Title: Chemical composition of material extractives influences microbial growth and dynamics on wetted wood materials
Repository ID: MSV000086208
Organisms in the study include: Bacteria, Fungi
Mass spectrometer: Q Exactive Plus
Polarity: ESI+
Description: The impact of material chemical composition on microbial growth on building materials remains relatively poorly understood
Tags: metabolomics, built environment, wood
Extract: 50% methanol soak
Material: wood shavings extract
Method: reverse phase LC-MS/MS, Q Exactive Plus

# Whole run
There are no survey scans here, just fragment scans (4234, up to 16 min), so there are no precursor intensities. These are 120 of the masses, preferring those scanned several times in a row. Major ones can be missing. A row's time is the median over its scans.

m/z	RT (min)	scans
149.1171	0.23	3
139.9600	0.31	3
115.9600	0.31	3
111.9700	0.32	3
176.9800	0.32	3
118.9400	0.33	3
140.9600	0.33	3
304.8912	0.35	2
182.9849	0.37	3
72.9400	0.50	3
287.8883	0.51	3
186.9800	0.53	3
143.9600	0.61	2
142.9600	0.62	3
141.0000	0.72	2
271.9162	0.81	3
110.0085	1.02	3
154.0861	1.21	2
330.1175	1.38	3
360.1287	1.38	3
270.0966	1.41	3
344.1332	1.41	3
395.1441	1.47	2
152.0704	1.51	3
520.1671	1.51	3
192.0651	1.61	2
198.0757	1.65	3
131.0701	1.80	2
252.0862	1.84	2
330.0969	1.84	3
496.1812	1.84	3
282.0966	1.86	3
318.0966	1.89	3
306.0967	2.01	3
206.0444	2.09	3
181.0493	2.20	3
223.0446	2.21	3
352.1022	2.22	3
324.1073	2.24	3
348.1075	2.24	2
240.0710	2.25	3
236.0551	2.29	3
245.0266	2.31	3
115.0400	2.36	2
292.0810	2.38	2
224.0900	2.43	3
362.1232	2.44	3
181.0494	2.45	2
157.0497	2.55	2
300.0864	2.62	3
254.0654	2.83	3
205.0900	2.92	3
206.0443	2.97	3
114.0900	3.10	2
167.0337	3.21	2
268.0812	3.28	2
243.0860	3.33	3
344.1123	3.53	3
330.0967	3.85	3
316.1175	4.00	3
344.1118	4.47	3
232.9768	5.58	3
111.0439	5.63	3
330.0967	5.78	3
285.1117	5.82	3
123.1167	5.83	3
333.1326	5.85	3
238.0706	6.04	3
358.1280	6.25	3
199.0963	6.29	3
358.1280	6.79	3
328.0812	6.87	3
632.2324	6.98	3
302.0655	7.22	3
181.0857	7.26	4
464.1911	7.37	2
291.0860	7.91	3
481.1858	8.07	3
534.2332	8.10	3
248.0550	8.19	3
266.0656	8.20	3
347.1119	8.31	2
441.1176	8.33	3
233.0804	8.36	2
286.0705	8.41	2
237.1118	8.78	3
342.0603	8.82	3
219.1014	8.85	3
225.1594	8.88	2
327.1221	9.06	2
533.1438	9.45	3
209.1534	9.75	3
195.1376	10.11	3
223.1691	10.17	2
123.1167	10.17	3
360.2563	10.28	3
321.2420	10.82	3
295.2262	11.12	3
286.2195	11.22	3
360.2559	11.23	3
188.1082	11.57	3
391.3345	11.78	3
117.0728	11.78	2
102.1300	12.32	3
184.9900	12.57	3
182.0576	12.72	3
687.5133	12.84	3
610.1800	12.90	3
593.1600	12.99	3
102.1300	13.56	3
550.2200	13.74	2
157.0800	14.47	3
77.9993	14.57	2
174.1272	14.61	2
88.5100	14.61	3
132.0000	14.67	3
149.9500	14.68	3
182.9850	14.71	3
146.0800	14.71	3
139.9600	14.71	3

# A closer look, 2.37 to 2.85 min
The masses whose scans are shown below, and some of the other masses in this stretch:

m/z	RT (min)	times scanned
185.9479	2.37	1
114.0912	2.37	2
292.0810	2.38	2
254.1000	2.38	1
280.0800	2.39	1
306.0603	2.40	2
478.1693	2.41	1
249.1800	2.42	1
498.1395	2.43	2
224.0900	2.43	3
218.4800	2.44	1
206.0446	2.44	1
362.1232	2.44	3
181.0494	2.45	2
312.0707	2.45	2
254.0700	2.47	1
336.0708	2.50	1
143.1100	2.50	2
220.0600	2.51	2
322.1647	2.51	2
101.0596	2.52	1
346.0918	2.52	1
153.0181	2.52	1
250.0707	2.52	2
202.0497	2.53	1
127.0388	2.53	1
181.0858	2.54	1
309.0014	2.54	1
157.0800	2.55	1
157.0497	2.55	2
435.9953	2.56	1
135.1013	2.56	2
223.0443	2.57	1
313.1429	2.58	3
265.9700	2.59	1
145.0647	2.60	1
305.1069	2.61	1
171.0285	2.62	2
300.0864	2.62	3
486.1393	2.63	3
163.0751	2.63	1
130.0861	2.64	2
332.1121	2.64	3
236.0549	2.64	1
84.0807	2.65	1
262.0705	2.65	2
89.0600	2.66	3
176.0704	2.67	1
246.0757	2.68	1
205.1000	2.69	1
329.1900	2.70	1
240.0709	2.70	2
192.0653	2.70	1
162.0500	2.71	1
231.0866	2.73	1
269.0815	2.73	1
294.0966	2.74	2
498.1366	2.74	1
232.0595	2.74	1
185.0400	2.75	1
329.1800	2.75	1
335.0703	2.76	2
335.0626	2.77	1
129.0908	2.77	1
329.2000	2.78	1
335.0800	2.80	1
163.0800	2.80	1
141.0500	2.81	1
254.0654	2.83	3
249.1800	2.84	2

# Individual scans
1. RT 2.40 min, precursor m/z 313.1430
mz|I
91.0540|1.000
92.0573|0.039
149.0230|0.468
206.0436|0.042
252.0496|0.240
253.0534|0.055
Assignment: Benzyl butyl phthalate, CCCCOC(=O)c1ccccc1C(=O)OCc1ccccc1 or a close isomer (C19H20O4, [M+H]+).
Assigned peaks: 149.0230 = C8H5O3+ | 91.0540 = C7H7+
Candidates for C19H20O4 [M+H]+, with the chance of each: 0.47 Benzyl butyl phthalate, CCCCOC(=O)c1ccccc1C(=O)OCc1ccccc1 | 0.53 something else

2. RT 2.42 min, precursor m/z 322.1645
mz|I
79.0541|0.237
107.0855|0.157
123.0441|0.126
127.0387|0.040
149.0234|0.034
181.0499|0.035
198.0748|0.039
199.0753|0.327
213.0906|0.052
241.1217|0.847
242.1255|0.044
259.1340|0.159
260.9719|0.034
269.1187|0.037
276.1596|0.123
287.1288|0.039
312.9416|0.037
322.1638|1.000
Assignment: Composition C17H24NO5+; not identified further.
Assigned peaks: 322.1638 = precursor | 287.1288 = C17H19O4+ (H2O + NH3 lost) | 276.1596 = C16H22NO3+ (CH2O2 lost) | 259.1340 = C16H19O3+ (CH5NO2 lost) | 241.1217 = C16H17O2+ | 213.0906 = C14H13O2+ | 198.0748 = C9H12NO4+ | 181.0499 = C9H9O4+ | 149.0234 = C8H5O3+ | 127.0387 = C6H7O3+ | 123.0441 = C7H7O2+ | 107.0855 = C8H11+ | 79.0541 = C6H7+

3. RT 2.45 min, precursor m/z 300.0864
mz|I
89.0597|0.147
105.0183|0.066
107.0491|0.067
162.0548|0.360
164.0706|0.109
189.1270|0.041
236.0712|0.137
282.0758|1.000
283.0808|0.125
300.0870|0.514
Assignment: C16H14NO5+; most likely C16H13NO5 as [M+H]+. No structure assigned.
Assigned peaks: 300.0870 = precursor | 282.0758 = C16H12NO4+ (H2O lost) | 236.0712 = C15H10NO2+ (CH2O2 + H2O lost) | 164.0706 = C9H10NO2+ | 162.0548 = C9H8NO2+ | 107.0491 = C7H7O+ | 105.0183 = C3H5O4+

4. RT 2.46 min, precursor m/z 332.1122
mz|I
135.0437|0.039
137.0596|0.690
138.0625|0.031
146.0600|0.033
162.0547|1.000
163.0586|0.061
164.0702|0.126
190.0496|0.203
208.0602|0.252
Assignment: C17H18NO6+; most likely C17H17NO6 as [M+H]+. No structure assigned.
Assigned peaks: 208.0602 = C10H10NO4+ | 190.0496 = C10H8NO3+ | 164.0702 = C9H10NO2+ | 162.0547 = C9H8NO2+ | 137.0596 = C8H9O2+

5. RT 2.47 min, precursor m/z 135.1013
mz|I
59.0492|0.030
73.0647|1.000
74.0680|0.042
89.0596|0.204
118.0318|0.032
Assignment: Composition C6H15O3+; not identified further. Class: Organooxygen compounds.
Assigned peaks: 89.0596 = C4H9O2+ (C2H6O lost) | 73.0647 = C4H9O+ (C2H6O2 lost)

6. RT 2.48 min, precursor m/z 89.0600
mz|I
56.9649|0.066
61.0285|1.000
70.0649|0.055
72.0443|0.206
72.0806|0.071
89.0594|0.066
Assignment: Composition C4H9O2+; not identified further. Possibly formed in the source.
Assigned peaks: 89.0594 = precursor | 61.0285 = C2H5O2+ (C2H4 lost)

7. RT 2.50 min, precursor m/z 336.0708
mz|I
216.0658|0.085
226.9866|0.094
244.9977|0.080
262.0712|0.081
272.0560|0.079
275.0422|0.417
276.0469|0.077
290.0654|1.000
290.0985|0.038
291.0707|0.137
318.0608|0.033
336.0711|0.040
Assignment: C15H14NO8+; most likely C15H13NO8 as [M+H]+. No structure assigned.
Assigned peaks: 336.0711 = precursor | 290.0654 = C14H12NO6+ (CH2O2 lost) | 275.0422 = C13H9NO6+• | 272.0560 = C14H10NO5+ (CH2O2 + H2O lost) | 262.0712 = C13H12NO5+ (C2H2O3 lost) | 216.0658 = C12H10NO3+

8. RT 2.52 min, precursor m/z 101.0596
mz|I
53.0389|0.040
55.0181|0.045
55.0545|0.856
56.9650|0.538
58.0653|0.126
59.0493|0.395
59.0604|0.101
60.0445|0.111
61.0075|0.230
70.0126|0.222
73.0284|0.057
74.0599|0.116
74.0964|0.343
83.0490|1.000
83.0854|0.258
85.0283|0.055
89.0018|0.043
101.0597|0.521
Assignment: Composition C5H9O2+; not identified further. Possibly formed in the source.
Assigned peaks: 101.0597 = precursor | 85.0283 = C4H5O2+ (CH4 lost) | 83.0490 = C5H7O+ (H2O lost) | 73.0284 = C3H5O2+ (C2H4 lost) | 59.0493 = C3H7O+ (C2H2O lost) | 55.0545 = C4H7+ (CH2O2 lost) | 55.0181 = C3H3O+ (C2H6O lost) | 53.0389 = C4H5+ (CH4O2 lost)

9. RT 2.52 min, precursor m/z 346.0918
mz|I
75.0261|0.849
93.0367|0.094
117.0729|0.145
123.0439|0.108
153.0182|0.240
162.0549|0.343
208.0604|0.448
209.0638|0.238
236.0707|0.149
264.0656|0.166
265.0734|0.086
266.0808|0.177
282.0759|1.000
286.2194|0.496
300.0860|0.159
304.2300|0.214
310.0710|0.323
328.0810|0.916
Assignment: C17H16NO7+; most likely C17H15NO7 as [M+H]+. No structure assigned.
Assigned peaks: 328.0810 = C17H14NO6+ (H2O lost) | 310.0710 = C17H12NO5+ (2 H2O lost) | 300.0860 = C16H14NO5+ (CH2O2 lost) | 282.0759 = C16H12NO4+ (CH2O2 + H2O lost) | 266.0808 = C16H12NO3+ (CH4O4 lost) | 264.0656 = C16H10NO3+ | 236.0707 = C15H10NO2+ | 208.0604 = C10H10NO4+ | 162.0549 = C9H8NO2+ | 153.0182 = C7H5O4+ | 123.0439 = C7H7O2+

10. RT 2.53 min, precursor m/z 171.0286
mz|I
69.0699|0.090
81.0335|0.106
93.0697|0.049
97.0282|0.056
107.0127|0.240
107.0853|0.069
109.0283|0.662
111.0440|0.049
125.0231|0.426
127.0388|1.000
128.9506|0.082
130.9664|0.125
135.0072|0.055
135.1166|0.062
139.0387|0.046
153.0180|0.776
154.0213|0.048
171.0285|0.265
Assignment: Neutral formula C7H6O5 ([M+H]+); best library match Gallic acid, SMILES O=C(O)c1cc(O)c(O)c(O)c1. (Benzenoids > Benzene and substituted derivatives).
Assigned peaks: 171.0285 = precursor | 153.0180 = C7H5O4+ (H2O lost) | 127.0388 = C6H7O3+ (CO2 lost) | 125.0231 = C6H5O3+ (CH2O2 lost) | 109.0283 = C6H5O2+ (CH2O3 lost) | 97.0282 = C5H5O2+ (C2H2O3 lost) | 81.0335 = C5H5O+ (C2H2O4 lost)

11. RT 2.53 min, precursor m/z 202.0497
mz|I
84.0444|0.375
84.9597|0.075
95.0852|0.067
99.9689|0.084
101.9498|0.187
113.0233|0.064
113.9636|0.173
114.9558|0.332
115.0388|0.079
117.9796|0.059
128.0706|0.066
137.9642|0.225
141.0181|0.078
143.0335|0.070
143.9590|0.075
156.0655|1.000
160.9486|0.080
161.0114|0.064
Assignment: Composition C11H8NO3+; not identified further. Another ion of the same compound would help confirm this. Some main peaks are unassigned, so the spectrum may be mixed.

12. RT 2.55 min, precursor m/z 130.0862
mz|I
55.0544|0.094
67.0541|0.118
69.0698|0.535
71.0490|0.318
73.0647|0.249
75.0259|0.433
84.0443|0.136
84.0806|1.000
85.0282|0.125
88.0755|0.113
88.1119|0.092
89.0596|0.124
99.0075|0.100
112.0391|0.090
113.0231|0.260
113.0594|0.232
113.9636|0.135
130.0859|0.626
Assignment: C6H12NO2+; most likely C6H11NO2 as [M+H]+. No structure assigned.
Assigned peaks: 130.0859 = precursor | 113.0594 = C6H9O2+ (NH3 lost) | 89.0596 = C4H9O2+ (C2H3N lost) | 88.0755 = C4H10NO+ (C2H2O lost) | 85.0282 = C4H5O2+ (C2H7N lost) | 84.0806 = C5H10N+ (CH2O2 lost) | 84.0443 = C4H6NO+ (C2H6O lost) | 73.0647 = C4H9O+ (C2H3NO lost) | 71.0490 = C4H7O+ (C2H5NO lost) | 69.0698 = C5H9+ (CH3NO2 lost) | 67.0541 = C5H7+ (CH5NO2 lost) | 55.0544 = C4H7+ (C2H5NO2 lost)

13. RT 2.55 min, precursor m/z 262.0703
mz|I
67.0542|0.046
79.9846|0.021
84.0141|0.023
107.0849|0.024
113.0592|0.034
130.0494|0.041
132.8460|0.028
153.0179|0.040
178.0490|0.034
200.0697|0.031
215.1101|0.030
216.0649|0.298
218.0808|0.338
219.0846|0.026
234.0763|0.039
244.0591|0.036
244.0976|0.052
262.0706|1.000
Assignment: C13H12NO5+; most likely C13H11NO5 as [M+H]+. No structure assigned.
Assigned peaks: 262.0706 = precursor | 244.0591 = C13H10NO4+ (H2O lost) | 234.0763 = C12H12NO4+ (CO lost) | 218.0808 = C12H12NO3+ (CO2 lost) | 216.0649 = C12H10NO3+ (CH2O2 lost) | 200.0697 = C12H10NO2+ (CH2O3 lost) | 178.0490 = C9H8NO3+ (C4H4O2 lost) | 153.0179 = C7H5O4+ | 130.0494 = C5H8NO3+ | 67.0542 = C5H7+

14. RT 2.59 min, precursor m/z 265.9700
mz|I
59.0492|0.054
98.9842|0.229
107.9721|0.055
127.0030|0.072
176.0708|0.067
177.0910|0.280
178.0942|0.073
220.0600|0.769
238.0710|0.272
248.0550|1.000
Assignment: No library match. Formula: undetermined. By mass alone: 127.0030 C5H3O4+, 59.0492 C3H7O+.

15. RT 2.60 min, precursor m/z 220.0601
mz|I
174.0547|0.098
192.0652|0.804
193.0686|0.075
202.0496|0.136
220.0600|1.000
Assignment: Tentatively 4-hydroxy-8-methoxyquinoline-2-carboxylic acid, COc1cccc2c(O)cc(C(=O)O)nc12 (C11H9NO4, [M+H]+). Class: Quinolines and derivatives.
Assigned peaks: 220.0600 = precursor | 202.0496 = C11H8NO3+ (H2O lost) | 192.0652 = C10H10NO3+ (CO lost) | 174.0547 = C10H8NO2+ (CH2O2 lost)
Candidates for C11H9NO4 [M+H]+, with the chance of each: 0.54 4-hydroxy-8-methoxyquinoline-2-carboxylic acid, COc1cccc2c(O)cc(C(=O)O)nc12 | 0.46 something else

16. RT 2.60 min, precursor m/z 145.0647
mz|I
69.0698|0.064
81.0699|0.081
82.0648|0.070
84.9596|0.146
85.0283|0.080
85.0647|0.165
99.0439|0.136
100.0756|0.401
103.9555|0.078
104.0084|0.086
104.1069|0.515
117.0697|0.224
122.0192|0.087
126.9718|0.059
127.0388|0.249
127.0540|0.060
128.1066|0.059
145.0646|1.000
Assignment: Best ion formula, uncertain: C10H9O+. Another ion of the same compound would help confirm this.

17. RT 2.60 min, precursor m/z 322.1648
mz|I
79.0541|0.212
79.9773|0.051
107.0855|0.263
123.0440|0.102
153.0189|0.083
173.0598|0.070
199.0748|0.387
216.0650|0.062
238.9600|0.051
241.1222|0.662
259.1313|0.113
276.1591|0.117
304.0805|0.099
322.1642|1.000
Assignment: Composition C17H24NO5+; not identified further.
Assigned peaks: 322.1642 = precursor | 276.1591 = C16H22NO3+ (CH2O2 lost) | 259.1313 = C16H19O3+ (CH5NO2 lost) | 241.1222 = C16H17O2+ | 173.0598 = C11H9O2+ | 153.0189 = C7H5O4+ | 123.0440 = C7H7O2+ | 107.0855 = C8H11+ | 79.0541 = C6H7+

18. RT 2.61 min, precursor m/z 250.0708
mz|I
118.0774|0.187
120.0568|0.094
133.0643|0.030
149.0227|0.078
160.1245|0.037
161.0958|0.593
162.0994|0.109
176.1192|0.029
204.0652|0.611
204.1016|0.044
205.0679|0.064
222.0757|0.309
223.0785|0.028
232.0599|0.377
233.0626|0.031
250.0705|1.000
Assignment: C12H12NO5+; most likely C12H11NO5 as [M+H]+. No structure assigned.
Assigned peaks: 250.0705 = precursor | 232.0599 = C12H10NO4+ (H2O lost) | 222.0757 = C11H12NO4+ (CO lost) | 204.0652 = C11H10NO3+ (CH2O2 lost) | 149.0227 = C8H5O3+ | 133.0643 = C9H9O+ | 120.0568 = C8H8O+• | 118.0774 = C9H10+•

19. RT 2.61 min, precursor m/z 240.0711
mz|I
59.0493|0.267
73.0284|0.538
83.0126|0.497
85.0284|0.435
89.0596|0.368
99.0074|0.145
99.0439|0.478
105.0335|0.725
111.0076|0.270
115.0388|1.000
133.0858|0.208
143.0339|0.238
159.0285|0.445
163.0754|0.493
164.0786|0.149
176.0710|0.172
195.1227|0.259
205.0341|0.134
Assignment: C7H14NO8+; most likely C7H10O8 as [M+NH4]+. No structure assigned.
Assigned peaks: 205.0341 = C7H9O7+ (H2O + NH3 lost) | 159.0285 = C6H7O5+ | 143.0339 = C6H7O4+ | 133.0858 = C6H13O3+ | 115.0388 = C5H7O3+ | 111.0076 = C5H3O3+ | 99.0439 = C5H7O2+ | 99.0074 = C4H3O3+ | 89.0596 = C4H9O2+ | 85.0284 = C4H5O2+ | 83.0126 = C4H3O2+ | 73.0284 = C3H5O2+ | 59.0493 = C3H7O+

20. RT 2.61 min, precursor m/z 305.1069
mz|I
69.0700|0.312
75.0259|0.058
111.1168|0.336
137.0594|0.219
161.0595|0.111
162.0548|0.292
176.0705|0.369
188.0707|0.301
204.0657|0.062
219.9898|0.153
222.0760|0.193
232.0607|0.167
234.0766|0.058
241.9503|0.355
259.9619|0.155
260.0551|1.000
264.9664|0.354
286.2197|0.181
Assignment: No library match. Formula: undetermined. By mass alone: 111.1168 C8H15+, 69.0700 C5H9+.

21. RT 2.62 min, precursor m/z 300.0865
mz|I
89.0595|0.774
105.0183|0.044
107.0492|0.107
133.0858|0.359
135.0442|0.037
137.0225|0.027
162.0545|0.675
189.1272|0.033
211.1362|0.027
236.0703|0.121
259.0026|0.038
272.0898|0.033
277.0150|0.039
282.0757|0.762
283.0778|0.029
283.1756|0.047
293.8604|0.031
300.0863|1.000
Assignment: C16H14NO5+; most likely C16H13NO5 as [M+H]+. No structure assigned.
Assigned peaks: 300.0863 = precursor | 282.0757 = C16H12NO4+ (H2O lost) | 272.0898 = C15H14NO4+ (CO lost) | 236.0703 = C15H10NO2+ (CH2O2 + H2O lost) | 162.0545 = C9H8NO2+ | 135.0442 = C8H7O2+ | 107.0492 = C7H7O+ | 105.0183 = C3H5O4+

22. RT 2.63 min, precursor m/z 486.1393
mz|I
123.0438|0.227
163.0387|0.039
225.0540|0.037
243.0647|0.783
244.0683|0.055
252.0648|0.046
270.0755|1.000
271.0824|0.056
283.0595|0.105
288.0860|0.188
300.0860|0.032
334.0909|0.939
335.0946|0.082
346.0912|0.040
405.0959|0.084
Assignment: C24H24NO10+; most likely C24H23NO10 as [M+H]+. No structure assigned.
Assigned peaks: 405.0959 = C23H17O7+ | 334.0909 = C16H16NO7+ | 288.0860 = C15H14NO5+ | 283.0595 = C16H11O5+ | 271.0824 = C12H15O7+ | 270.0755 = C15H12NO4+ | 252.0648 = C15H10NO3+ | 243.0647 = C14H11O4+ | 123.0438 = C7H7O2+

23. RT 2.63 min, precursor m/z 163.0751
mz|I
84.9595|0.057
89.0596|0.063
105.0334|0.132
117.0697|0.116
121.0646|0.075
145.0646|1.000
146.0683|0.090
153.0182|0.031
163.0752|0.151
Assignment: Composition C10H11O2+; not identified further.
Assigned peaks: 163.0752 = precursor | 145.0646 = C10H9O+ (H2O lost) | 121.0646 = C8H9O+ (C2H2O lost) | 117.0697 = C9H9+ (CH2O2 lost) | 105.0334 = C7H5O+ (C3H6O lost)

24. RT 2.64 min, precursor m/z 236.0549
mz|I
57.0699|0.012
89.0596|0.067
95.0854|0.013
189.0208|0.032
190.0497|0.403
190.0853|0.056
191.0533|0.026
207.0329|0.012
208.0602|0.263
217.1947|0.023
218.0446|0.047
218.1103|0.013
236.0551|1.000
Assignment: C11H10NO5+; most likely C11H9NO5 as [M+H]+. No structure assigned.
Assigned peaks: 236.0551 = precursor | 218.0446 = C11H8NO4+ (H2O lost) | 208.0602 = C10H10NO4+ (CO lost) | 190.0497 = C10H8NO3+ (CH2O2 lost)

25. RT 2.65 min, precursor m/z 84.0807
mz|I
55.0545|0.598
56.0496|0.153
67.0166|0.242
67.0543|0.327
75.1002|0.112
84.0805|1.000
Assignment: Composition C5H10N+; not identified further.
Assigned peaks: 84.0805 = precursor | 67.0543 = C5H7+ (NH3 lost) | 56.0496 = C3H6N+ (C2H4 lost) | 55.0545 = C4H7+ (CH3N lost)

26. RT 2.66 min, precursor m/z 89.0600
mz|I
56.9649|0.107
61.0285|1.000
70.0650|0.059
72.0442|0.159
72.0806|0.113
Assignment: Composition C4H9O2+; not identified further. Possibly formed in the source.
Assigned peaks: 61.0285 = C2H5O2+ (C2H4 lost)

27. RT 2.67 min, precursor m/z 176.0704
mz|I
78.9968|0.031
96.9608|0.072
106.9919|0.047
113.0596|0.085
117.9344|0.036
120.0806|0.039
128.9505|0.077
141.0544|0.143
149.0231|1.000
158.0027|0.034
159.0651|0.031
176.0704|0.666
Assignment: Best ion formula, uncertain: C10H10NO2+. Some main peaks are unassigned, so the spectrum may be mixed.

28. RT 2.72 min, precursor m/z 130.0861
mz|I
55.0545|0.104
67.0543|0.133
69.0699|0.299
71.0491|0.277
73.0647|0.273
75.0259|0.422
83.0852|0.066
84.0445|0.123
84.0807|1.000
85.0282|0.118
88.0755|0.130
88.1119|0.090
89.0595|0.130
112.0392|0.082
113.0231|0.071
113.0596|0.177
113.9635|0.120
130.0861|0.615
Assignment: C6H12NO2+; most likely C6H11NO2 as [M+H]+. No structure assigned.
Assigned peaks: 130.0861 = precursor | 113.0596 = C6H9O2+ (NH3 lost) | 89.0595 = C4H9O2+ (C2H3N lost) | 88.0755 = C4H10NO+ (C2H2O lost) | 85.0282 = C4H5O2+ (C2H7N lost) | 84.0807 = C5H10N+ (CH2O2 lost) | 84.0445 = C4H6NO+ (C2H6O lost) | 73.0647 = C4H9O+ (C2H3NO lost) | 71.0491 = C4H7O+ (C2H5NO lost) | 69.0699 = C5H9+ (CH3NO2 lost) | 67.0543 = C5H7+ (CH5NO2 lost) | 55.0545 = C4H7+ (C2H5NO2 lost)

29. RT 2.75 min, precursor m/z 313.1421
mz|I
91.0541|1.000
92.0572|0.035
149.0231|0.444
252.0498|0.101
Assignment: Benzyl butyl phthalate, CCCCOC(=O)c1ccccc1C(=O)OCc1ccccc1 or a close isomer (C19H20O4, [M+H]+). Class: Benzene and substituted derivatives.
Assigned peaks: 149.0231 = C8H5O3+ | 91.0541 = C7H7+

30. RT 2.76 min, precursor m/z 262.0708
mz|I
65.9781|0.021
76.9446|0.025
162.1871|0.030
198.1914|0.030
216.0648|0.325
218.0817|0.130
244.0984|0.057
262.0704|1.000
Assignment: Composition C13H12NO5+; not identified further.
Assigned peaks: 262.0704 = precursor | 218.0817 = C12H12NO3+ (CO2 lost) | 216.0648 = C12H10NO3+ (CH2O2 lost)

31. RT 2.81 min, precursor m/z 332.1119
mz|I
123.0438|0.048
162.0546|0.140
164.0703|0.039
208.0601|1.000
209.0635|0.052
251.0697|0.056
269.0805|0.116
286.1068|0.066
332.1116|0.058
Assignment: C17H18NO6+; most likely C17H17NO6 as [M+H]+. No structure assigned. Class: Isoquinolines and derivatives.
Assigned peaks: 332.1116 = precursor | 286.1068 = C16H16NO4+ (CH2O2 lost) | 269.0805 = C16H13O4+ (CH5NO2 lost) | 251.0697 = C16H11O3+ | 208.0601 = C10H10NO4+ | 162.0546 = C9H8NO2+ | 123.0438 = C7H7O2+
Candidates for C17H17NO6 [M+H]+, with the chance of each: 0.16 O=C(O)C1(Cc2ccc(O)c(O)c2)NCCc2cc(O)c(O)cc21 | 0.16 O=C(O)C1Cc2cc(O)c(O)cc2C(Cc2ccc(O)c(O)c2)N1 (in silico) | 0.68 something else

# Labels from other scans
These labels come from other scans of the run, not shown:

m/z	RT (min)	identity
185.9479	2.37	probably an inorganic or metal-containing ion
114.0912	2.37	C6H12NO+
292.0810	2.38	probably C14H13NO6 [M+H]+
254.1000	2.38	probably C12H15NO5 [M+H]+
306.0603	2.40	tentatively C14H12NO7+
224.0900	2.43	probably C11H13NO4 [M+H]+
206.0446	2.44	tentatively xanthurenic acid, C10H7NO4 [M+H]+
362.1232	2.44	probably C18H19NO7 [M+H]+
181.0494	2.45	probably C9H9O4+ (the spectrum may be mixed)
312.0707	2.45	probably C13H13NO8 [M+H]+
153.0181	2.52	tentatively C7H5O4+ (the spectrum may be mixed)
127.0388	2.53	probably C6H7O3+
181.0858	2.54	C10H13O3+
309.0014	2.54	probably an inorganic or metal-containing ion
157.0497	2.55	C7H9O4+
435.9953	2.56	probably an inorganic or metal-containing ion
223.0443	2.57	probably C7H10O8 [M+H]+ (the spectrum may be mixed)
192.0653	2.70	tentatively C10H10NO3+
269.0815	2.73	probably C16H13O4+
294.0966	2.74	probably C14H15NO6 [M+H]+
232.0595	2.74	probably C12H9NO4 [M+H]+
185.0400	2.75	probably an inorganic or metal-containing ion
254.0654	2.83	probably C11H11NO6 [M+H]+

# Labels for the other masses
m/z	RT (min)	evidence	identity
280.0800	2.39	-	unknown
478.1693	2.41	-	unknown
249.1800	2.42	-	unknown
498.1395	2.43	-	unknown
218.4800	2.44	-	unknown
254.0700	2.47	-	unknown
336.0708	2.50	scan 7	probably C15H13NO8 [M+H]+
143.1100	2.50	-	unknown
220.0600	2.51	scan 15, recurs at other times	tentatively 4-hydroxy-8-methoxyquinoline-2-carboxylic acid, C11H9NO4 [M+H]+ (perhaps background, or a peak's tail)
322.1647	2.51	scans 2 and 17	C17H24NO5+
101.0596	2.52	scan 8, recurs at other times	C5H9O2+ (perhaps background, or a peak's tail)
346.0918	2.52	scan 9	probably C17H15NO7 [M+H]+
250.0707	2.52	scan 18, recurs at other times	probably C12H11NO5 [M+H]+ (perhaps background, or a peak's tail)
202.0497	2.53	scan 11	probably C11H8NO3+ (the spectrum may be mixed)
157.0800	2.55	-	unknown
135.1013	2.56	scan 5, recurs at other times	C6H15O3+ (perhaps background, or a peak's tail)
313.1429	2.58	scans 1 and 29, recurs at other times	Benzyl butyl phthalate or an isomer, C19H20O4 [M+H]+, usually a lab contaminant (perhaps background, or a peak's tail)
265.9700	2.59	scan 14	unknown
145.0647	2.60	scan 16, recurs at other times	tentatively C10H9O+ (perhaps background, or a peak's tail)
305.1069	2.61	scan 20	unknown
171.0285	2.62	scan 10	putatively Gallic acid, C7H6O5 [M+H]+
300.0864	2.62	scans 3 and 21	probably C16H13NO5 [M+H]+
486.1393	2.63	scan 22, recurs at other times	probably C24H23NO10 [M+H]+ (perhaps background, or a peak's tail)
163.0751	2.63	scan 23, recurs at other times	C10H11O2+ (perhaps background, or a peak's tail)
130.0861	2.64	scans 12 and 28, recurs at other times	probably C6H11NO2 [M+H]+ (perhaps background, or a peak's tail)
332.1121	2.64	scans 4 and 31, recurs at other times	probably C17H17NO6 [M+H]+ (perhaps background, or a peak's tail)
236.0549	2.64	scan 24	probably C11H9NO5 [M+H]+
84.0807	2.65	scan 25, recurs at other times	C5H10N+ (perhaps background, or a peak's tail)
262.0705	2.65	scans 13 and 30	probably C13H11NO5 [M+H]+
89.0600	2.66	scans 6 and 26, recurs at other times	C4H9O2+ (perhaps background, or a peak's tail)
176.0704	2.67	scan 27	tentatively C10H10NO2+ (the spectrum may be mixed)
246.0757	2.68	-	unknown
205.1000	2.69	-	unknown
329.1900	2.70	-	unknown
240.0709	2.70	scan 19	probably C7H10O8 [M+NH4]+
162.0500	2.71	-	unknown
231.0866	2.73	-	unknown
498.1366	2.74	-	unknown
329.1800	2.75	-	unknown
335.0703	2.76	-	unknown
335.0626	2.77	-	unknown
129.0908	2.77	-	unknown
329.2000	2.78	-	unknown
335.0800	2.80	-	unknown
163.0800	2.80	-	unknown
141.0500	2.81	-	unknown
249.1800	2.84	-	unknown